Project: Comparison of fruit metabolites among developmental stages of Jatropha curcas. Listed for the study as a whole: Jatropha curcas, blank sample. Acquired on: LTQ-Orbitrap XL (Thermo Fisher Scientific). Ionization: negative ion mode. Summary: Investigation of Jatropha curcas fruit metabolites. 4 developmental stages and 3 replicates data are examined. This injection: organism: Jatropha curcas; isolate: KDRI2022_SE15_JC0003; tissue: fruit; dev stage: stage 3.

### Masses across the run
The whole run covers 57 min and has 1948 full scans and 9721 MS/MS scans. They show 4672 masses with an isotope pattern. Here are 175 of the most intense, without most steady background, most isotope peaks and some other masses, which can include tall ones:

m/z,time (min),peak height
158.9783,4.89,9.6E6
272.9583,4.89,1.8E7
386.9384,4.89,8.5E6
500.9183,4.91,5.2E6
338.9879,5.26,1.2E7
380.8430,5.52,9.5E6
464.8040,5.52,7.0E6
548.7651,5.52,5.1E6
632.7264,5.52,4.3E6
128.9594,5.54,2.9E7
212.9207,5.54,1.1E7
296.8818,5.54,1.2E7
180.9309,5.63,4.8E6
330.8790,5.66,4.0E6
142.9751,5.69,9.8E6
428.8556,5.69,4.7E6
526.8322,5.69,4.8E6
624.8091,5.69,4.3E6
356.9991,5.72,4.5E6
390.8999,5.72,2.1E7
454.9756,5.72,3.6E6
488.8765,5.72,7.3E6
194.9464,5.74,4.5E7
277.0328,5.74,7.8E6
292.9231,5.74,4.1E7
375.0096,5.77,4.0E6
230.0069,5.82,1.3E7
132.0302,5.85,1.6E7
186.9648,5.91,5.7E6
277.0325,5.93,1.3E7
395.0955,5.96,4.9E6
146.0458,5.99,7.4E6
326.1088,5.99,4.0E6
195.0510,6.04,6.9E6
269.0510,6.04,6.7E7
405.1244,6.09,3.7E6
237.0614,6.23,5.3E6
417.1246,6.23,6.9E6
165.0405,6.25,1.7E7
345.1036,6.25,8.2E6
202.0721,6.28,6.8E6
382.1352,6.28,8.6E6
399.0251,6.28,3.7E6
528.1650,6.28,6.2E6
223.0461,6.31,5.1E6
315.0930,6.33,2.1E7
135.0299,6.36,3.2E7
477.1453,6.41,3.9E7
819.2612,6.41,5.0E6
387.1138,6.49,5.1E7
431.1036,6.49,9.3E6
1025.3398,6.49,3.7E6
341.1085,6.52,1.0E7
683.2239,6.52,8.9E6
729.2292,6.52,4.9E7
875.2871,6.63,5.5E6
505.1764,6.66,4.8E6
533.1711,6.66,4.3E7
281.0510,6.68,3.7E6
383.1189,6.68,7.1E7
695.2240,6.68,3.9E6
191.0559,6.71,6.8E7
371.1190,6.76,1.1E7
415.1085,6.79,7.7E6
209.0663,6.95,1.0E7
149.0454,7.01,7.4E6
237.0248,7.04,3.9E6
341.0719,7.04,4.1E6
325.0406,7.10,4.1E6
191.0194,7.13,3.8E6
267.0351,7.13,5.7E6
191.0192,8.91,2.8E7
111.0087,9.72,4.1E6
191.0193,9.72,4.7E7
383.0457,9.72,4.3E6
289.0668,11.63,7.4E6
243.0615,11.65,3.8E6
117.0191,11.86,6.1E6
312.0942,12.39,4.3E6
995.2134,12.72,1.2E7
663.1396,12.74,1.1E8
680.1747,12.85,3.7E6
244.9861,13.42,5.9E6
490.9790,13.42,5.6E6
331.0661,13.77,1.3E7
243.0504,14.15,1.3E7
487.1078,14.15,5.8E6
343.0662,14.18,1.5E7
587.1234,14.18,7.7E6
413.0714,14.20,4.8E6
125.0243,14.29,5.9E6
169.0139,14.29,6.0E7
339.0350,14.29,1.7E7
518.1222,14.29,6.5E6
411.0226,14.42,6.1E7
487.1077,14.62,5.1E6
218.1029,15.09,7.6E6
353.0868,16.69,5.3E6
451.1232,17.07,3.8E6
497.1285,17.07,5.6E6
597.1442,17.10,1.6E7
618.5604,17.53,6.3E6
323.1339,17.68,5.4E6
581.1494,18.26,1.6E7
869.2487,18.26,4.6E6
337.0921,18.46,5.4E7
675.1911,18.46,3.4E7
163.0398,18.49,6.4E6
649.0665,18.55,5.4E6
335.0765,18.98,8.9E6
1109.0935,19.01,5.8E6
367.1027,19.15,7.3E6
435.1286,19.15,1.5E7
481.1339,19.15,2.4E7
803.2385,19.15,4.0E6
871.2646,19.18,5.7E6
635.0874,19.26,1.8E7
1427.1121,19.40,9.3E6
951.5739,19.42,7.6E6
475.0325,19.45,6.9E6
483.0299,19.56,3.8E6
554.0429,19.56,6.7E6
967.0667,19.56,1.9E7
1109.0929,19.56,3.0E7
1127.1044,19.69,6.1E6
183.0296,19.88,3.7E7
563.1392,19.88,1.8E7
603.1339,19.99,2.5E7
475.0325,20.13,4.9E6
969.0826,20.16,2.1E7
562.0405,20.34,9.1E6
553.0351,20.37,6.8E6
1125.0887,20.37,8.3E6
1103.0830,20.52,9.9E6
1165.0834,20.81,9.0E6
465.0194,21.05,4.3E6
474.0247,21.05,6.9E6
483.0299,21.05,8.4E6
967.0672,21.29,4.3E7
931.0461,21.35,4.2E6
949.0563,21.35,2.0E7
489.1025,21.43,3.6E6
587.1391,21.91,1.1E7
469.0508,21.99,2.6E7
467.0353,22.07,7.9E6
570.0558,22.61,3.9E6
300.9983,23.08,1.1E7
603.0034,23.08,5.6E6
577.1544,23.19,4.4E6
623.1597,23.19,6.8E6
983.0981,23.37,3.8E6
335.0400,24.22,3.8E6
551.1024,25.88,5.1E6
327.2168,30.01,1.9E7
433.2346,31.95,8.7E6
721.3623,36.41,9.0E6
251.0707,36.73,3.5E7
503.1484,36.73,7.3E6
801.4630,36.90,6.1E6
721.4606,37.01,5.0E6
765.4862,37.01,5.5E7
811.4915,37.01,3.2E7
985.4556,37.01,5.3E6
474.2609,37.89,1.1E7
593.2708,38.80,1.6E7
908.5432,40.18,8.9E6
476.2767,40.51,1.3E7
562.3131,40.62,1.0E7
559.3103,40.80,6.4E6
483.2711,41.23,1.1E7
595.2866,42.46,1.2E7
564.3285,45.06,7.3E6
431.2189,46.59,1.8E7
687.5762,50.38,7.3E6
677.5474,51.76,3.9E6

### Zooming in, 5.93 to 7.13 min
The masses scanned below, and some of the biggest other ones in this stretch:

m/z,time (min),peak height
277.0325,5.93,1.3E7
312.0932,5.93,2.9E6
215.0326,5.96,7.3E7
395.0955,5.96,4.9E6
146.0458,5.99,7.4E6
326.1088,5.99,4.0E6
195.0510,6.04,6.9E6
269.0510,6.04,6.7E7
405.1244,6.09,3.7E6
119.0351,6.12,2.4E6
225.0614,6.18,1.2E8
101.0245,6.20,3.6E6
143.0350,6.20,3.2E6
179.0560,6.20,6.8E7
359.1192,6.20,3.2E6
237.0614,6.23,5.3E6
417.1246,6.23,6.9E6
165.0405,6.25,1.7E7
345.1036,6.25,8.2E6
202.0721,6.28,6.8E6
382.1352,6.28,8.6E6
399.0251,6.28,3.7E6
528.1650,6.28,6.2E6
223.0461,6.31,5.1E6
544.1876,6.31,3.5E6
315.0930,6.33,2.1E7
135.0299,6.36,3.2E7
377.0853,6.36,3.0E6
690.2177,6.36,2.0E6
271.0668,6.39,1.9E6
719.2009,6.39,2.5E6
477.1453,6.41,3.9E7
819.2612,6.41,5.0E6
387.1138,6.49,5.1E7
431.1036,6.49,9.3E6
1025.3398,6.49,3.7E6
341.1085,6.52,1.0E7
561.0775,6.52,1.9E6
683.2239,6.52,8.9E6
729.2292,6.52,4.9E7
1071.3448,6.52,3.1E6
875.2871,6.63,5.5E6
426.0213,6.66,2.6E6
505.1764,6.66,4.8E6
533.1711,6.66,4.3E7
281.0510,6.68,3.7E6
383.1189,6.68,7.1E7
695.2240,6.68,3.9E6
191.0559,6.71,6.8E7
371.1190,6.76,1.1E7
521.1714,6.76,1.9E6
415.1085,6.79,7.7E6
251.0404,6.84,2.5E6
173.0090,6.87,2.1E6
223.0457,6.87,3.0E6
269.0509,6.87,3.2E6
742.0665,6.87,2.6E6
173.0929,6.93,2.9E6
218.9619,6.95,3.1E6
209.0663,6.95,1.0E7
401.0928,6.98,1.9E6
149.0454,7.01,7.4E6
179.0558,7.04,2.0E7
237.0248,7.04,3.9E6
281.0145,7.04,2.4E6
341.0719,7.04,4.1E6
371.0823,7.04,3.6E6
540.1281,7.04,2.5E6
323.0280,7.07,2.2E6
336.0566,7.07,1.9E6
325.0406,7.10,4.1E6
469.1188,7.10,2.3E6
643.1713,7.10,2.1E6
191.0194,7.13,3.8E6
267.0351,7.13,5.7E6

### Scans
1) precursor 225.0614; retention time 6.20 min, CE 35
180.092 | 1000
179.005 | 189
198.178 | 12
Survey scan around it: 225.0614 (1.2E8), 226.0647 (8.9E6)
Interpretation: Best ion formula, uncertain: C7H13O8-. This ion alone may not settle the call. Some main peaks are unassigned, so the spectrum may be mixed.

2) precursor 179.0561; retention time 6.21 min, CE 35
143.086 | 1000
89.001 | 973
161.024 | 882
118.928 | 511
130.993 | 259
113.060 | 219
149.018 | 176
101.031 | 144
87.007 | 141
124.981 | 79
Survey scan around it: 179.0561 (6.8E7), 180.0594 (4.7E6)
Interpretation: Comes out with scan 1, and together they fit one molecule, C6H12O6, as [M+HCOO]- there and [M-H]- here. The ion is then C6H11O6-.

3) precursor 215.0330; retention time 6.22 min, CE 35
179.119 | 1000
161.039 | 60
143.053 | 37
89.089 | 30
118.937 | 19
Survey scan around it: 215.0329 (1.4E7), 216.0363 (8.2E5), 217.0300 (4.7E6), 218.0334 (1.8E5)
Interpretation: Best ion formula, uncertain: C6H12ClO6-. This scan alone may not settle the call. Some main peaks are unassigned, so the spectrum may be mixed.

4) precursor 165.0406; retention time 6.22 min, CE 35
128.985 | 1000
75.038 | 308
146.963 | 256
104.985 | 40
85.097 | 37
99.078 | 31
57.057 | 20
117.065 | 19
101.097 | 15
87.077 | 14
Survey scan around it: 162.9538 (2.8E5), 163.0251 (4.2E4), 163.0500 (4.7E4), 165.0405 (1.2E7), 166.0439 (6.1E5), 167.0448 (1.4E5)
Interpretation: Best ion formula, uncertain: C5H9O6-. This scan alone may not settle the call. Some main peaks are unassigned, so the spectrum may be mixed.

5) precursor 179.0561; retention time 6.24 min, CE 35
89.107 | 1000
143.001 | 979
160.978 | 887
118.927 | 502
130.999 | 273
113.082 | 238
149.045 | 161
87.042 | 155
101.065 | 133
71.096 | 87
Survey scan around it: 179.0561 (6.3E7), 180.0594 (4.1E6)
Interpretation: Elutes with scan 1, and the two masses fit one molecule, C6H12O6, as [M+HCOO]- there and [M-H]- here. The ion is then C6H11O6-.

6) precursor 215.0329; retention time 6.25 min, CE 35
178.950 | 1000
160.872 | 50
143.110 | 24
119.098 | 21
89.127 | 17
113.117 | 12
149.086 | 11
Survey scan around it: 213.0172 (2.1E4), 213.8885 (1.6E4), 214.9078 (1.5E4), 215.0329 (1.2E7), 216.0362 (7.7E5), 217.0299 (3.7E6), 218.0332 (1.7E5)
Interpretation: Best ion formula, uncertain: C6H12ClO6-. This scan alone may not settle the call. Some main peaks are unassigned, so the spectrum may be mixed.

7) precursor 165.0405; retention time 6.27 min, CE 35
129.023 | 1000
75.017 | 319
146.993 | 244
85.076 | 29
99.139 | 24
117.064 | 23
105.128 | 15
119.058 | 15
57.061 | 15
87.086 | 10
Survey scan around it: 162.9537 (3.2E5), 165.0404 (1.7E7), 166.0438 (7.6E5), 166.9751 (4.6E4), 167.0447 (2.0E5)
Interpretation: Best ion formula, uncertain: C5H9O6-. This scan alone may not settle the call. Some main peaks are unassigned, so the spectrum may be mixed.

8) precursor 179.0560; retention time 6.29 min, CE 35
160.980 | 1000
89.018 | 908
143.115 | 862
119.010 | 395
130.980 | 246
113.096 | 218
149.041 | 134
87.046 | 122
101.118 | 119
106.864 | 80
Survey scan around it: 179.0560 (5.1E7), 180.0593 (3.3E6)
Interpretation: Elutes with scan 1, and the two masses fit one molecule, C6H12O6, as [M+HCOO]- there and [M-H]- here. So this ion is probably C6H11O6-.

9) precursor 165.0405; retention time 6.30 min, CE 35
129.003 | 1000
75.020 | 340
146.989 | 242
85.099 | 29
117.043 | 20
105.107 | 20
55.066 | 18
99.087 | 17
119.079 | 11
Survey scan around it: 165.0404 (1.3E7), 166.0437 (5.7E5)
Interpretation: The ion is C5H9O6-. This scan alone may not settle the call. Some main peaks are unassigned, so the spectrum may be mixed.

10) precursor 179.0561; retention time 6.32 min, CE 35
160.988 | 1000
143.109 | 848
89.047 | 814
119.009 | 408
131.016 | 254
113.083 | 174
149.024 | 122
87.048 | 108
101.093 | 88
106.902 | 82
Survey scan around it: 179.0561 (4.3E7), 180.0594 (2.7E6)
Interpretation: Elutes with scan 1, and the two masses fit one molecule, C6H12O6, as [M+HCOO]- there and [M-H]- here. The ion is then C6H11O6-.

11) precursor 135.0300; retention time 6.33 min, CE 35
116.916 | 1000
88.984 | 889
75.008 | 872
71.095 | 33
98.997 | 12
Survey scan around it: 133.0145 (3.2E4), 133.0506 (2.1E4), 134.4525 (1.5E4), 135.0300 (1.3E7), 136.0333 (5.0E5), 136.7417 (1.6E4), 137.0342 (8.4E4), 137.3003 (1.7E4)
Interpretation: The ion is C4H7O5-. Some main peaks are unassigned, so the spectrum may be mixed.

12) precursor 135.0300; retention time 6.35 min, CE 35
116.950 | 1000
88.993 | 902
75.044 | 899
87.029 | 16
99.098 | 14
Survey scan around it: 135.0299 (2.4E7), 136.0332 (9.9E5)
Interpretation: Best ion formula, uncertain: C4H7O5-. Some main peaks are unassigned, so the spectrum may be mixed.

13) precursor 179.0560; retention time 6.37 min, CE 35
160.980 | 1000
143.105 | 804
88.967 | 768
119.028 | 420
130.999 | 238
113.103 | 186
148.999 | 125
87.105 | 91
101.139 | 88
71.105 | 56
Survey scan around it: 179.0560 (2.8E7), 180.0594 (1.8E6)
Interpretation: Elutes with scan 1, and the two masses fit one molecule, C6H12O6, as [M+HCOO]- there and [M-H]- here. The ion is then C6H11O6-.

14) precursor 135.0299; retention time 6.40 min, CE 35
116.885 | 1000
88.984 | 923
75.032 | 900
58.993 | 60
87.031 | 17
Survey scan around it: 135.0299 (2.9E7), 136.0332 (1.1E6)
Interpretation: The ion is C4H7O5-. This scan alone may not settle the call. Some main peaks are unassigned, so the spectrum may be mixed.

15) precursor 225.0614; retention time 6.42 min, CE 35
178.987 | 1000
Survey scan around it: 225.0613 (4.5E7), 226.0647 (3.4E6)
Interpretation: Best ion formula, uncertain: C7H13O8-. This scan alone may not settle the call. Some main peaks are unassigned, so the spectrum may be mixed.

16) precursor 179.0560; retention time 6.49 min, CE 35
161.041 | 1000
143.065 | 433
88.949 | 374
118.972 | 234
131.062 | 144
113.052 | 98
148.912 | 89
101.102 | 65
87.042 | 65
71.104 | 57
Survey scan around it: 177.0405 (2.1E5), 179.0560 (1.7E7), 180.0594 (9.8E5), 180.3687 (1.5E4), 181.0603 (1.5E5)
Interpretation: This mass peaks at the same time as that of scan 1, and the two masses fit one molecule, C6H12O6, as [M+HCOO]- there and [M-H]- here. So this ion is probably C6H11O6-.

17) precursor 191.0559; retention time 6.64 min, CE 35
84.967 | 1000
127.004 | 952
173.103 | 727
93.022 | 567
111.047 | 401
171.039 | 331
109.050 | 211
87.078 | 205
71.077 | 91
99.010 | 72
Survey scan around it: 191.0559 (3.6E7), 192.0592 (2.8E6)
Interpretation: Best ion formula, uncertain: C7H11O6-. This scan alone may not settle the call. Some main peaks are unassigned, so the spectrum may be mixed.

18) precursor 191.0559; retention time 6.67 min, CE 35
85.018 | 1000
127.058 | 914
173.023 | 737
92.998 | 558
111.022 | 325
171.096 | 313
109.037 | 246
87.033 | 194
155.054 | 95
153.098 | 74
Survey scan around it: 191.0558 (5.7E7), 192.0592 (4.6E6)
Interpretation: Best ion formula, uncertain: C7H11O6-. This scan alone may not settle the call. Some main peaks are unassigned, so the spectrum may be mixed.

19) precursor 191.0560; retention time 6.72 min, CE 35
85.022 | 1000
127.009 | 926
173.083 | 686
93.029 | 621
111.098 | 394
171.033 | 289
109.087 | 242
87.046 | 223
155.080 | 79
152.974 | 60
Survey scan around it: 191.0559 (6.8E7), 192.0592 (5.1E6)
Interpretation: Best ion formula, uncertain: C7H11O6-. This scan alone may not settle the call. Some main peaks are unassigned, so the spectrum may be mixed.

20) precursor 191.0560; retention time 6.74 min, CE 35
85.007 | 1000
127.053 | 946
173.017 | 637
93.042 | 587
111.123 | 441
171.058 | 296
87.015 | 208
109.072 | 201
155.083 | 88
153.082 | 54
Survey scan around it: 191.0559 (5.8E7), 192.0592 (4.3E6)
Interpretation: Best ion formula, uncertain: C7H11O6-. This scan alone may not settle the call. Some main peaks are unassigned, so the spectrum may be mixed.

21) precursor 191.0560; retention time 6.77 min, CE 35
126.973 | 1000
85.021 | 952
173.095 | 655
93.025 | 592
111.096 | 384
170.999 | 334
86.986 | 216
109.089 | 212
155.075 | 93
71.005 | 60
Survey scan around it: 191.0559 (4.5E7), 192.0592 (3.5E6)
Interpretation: Best ion formula, uncertain: C7H11O6-. This scan alone may not settle the call. Some main peaks are unassigned, so the spectrum may be mixed.

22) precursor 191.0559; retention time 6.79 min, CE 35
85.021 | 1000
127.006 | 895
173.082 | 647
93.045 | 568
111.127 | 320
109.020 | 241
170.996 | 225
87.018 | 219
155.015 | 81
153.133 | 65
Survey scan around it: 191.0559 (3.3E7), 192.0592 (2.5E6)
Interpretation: Best ion formula, uncertain: C7H11O6-. This scan alone may not settle the call. Some main peaks are unassigned, so the spectrum may be mixed.

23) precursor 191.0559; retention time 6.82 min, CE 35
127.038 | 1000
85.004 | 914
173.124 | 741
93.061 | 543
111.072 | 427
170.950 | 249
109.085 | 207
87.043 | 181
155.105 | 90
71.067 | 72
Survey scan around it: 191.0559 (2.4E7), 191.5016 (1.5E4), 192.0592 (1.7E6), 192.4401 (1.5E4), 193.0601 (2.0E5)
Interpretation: Best ion formula, uncertain: C7H11O6-. This scan alone may not settle the call. Some main peaks are unassigned, so the spectrum may be mixed.

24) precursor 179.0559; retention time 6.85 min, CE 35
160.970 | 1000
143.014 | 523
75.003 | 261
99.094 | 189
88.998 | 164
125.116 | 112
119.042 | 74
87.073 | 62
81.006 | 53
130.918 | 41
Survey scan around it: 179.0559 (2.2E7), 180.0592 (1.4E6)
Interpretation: This mass peaks at the same time as that of scan 1, and the two masses fit one molecule, C6H12O6, as [M+HCOO]- there and [M-H]- here. That would make the ion C6H11O6-.

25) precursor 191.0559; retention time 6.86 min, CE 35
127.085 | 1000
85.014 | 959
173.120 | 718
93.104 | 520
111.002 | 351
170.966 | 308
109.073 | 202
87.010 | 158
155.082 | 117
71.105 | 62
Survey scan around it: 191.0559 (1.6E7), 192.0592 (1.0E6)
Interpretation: Best ion formula, uncertain: C7H11O6-. This scan alone may not settle the call. Some main peaks are unassigned, so the spectrum may be mixed.

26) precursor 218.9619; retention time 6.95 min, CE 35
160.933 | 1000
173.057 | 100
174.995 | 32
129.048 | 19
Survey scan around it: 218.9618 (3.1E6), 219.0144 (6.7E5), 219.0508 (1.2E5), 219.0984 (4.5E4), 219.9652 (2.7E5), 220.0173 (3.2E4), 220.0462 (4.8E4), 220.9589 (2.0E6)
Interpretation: The ion is C8H5Cl2O3-. This scan alone may not settle the call. Some main peaks are unassigned, so the spectrum may be mixed.

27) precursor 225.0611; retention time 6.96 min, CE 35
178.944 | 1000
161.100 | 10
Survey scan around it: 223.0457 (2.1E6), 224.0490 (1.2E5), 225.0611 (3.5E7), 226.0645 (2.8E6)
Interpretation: Best ion formula, uncertain: C7H13O8-. This ion alone may not settle the call. Some main peaks are unassigned, so the spectrum may be mixed.

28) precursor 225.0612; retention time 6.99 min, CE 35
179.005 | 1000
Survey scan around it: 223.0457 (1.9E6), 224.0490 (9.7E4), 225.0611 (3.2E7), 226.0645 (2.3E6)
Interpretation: Best ion formula, uncertain: C7H13O8-. This ion alone may not settle the call. Some main peaks are unassigned, so the spectrum may be mixed.

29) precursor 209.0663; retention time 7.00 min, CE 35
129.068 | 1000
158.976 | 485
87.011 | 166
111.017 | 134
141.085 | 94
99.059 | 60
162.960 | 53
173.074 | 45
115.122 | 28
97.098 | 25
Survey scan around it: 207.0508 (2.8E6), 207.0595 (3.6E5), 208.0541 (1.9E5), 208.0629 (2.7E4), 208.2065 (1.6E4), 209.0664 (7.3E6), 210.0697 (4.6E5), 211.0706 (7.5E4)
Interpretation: Best ion formula, uncertain: C7H13O7-. This ion alone may not settle the call. Some main peaks are unassigned, so the spectrum may be mixed.

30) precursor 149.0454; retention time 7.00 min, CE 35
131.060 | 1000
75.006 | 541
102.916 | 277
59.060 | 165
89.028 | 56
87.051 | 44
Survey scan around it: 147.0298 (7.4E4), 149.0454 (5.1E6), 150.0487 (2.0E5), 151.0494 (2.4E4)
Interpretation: Best ion formula, uncertain: C5H9O5-. This scan alone may not settle the call. Some main peaks are unassigned, so the spectrum may be mixed.

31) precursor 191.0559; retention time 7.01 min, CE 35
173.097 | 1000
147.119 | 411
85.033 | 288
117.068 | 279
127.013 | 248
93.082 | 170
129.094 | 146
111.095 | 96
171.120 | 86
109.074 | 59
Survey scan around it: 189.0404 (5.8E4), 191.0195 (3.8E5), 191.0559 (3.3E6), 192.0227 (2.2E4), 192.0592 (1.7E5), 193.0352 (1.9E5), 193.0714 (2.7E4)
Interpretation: Best ion formula, uncertain: C7H11O6-. This scan alone may not settle the call. Some main peaks are unassigned, so the spectrum may be mixed.

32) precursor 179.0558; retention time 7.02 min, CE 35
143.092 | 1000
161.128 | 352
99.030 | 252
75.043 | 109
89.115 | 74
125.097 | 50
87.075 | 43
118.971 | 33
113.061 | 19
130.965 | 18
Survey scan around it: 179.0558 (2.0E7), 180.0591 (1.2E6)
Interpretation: Best ion formula, uncertain: C6H11O6-. This scan alone may not settle the call. Some main peaks are unassigned, so the spectrum may be mixed.

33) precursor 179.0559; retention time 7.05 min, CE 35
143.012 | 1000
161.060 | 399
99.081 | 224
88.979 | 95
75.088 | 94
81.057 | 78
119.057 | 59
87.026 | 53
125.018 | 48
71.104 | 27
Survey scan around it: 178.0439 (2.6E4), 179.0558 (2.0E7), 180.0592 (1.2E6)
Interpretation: Best ion formula, uncertain: C6H11O6-. This scan alone may not settle the call. Some main peaks are unassigned, so the spectrum may be mixed.

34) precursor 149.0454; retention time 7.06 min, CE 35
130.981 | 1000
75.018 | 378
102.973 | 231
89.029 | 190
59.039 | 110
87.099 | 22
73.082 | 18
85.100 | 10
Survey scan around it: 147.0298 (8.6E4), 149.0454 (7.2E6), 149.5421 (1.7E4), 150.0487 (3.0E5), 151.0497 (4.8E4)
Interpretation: Best ion formula, uncertain: C5H9O5-. Some main peaks are unassigned, so the spectrum may be mixed.

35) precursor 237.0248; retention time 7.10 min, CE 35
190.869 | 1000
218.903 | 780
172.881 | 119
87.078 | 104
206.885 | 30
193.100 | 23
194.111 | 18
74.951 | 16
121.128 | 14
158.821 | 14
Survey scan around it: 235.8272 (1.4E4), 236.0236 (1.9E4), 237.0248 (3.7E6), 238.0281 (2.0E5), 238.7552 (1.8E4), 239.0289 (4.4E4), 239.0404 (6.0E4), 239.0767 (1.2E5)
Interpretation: Likely inorganic or metal-containing ion.

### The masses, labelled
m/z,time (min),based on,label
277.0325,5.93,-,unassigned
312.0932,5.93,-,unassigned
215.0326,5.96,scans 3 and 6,tentatively C6H12ClO6- (the spectrum may be mixed)
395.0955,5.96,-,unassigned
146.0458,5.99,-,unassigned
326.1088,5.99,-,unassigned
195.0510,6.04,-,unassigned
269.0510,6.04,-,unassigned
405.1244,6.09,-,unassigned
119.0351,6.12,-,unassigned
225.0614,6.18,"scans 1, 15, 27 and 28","tentatively C7H13O8- (the spectrum may be mixed), which with 179.0560 and 359.1192 fits [M+HCOO]- of C6H12O6"
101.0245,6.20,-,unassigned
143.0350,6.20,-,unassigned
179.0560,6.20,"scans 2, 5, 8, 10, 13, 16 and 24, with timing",probably [M-H]- of the molecule that gives 225.0614 (tentatively C6H12O6)
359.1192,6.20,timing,probably [2M-H]- of the molecule that gives 225.0614 (tentatively C6H12O6)
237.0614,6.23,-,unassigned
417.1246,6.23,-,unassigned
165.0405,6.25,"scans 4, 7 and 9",tentatively C5H9O6- (the spectrum may be mixed)
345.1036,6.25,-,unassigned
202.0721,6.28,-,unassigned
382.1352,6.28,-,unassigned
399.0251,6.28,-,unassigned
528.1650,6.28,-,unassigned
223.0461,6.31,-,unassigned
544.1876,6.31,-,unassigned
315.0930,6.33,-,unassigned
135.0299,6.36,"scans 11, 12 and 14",probably C4H7O5- (the spectrum may be mixed)
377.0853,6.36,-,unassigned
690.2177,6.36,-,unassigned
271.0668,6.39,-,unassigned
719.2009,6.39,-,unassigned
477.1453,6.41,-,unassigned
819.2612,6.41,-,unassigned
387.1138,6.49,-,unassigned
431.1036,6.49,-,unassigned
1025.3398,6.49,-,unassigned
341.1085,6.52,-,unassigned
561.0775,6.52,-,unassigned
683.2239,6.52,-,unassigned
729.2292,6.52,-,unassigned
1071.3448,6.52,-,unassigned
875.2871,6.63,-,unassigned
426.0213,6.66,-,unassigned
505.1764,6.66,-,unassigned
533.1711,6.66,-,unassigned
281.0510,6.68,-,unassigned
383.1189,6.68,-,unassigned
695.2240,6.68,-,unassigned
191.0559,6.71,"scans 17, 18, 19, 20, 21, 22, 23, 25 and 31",tentatively C7H11O6- (the spectrum may be mixed)
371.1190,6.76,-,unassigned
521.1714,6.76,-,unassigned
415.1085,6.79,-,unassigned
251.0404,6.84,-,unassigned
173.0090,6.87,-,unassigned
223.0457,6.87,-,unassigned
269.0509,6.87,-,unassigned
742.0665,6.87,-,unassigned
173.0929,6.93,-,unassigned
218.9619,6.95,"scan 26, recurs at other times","probably C8H5Cl2O3- (the spectrum may be mixed) (perhaps background, or a peak's tail)"
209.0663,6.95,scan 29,tentatively C7H13O7- (the spectrum may be mixed)
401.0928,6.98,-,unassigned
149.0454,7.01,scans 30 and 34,tentatively C5H9O5- (the spectrum may be mixed)
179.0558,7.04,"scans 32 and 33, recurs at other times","tentatively C6H11O6- (the spectrum may be mixed) (perhaps background, or a peak's tail)"
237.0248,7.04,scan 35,probably an inorganic or metal-containing ion
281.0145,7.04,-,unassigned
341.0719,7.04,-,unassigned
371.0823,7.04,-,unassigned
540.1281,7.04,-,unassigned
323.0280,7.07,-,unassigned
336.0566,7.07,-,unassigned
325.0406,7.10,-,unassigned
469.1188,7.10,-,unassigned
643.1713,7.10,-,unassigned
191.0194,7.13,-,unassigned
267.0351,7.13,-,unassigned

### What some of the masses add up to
- At 6.18 min, 3 masses probably come from one molecule, C6H12O6: 225.0614 [M+HCOO]-, 179.0560 [M-H]- and 359.1192 [2M-H]-.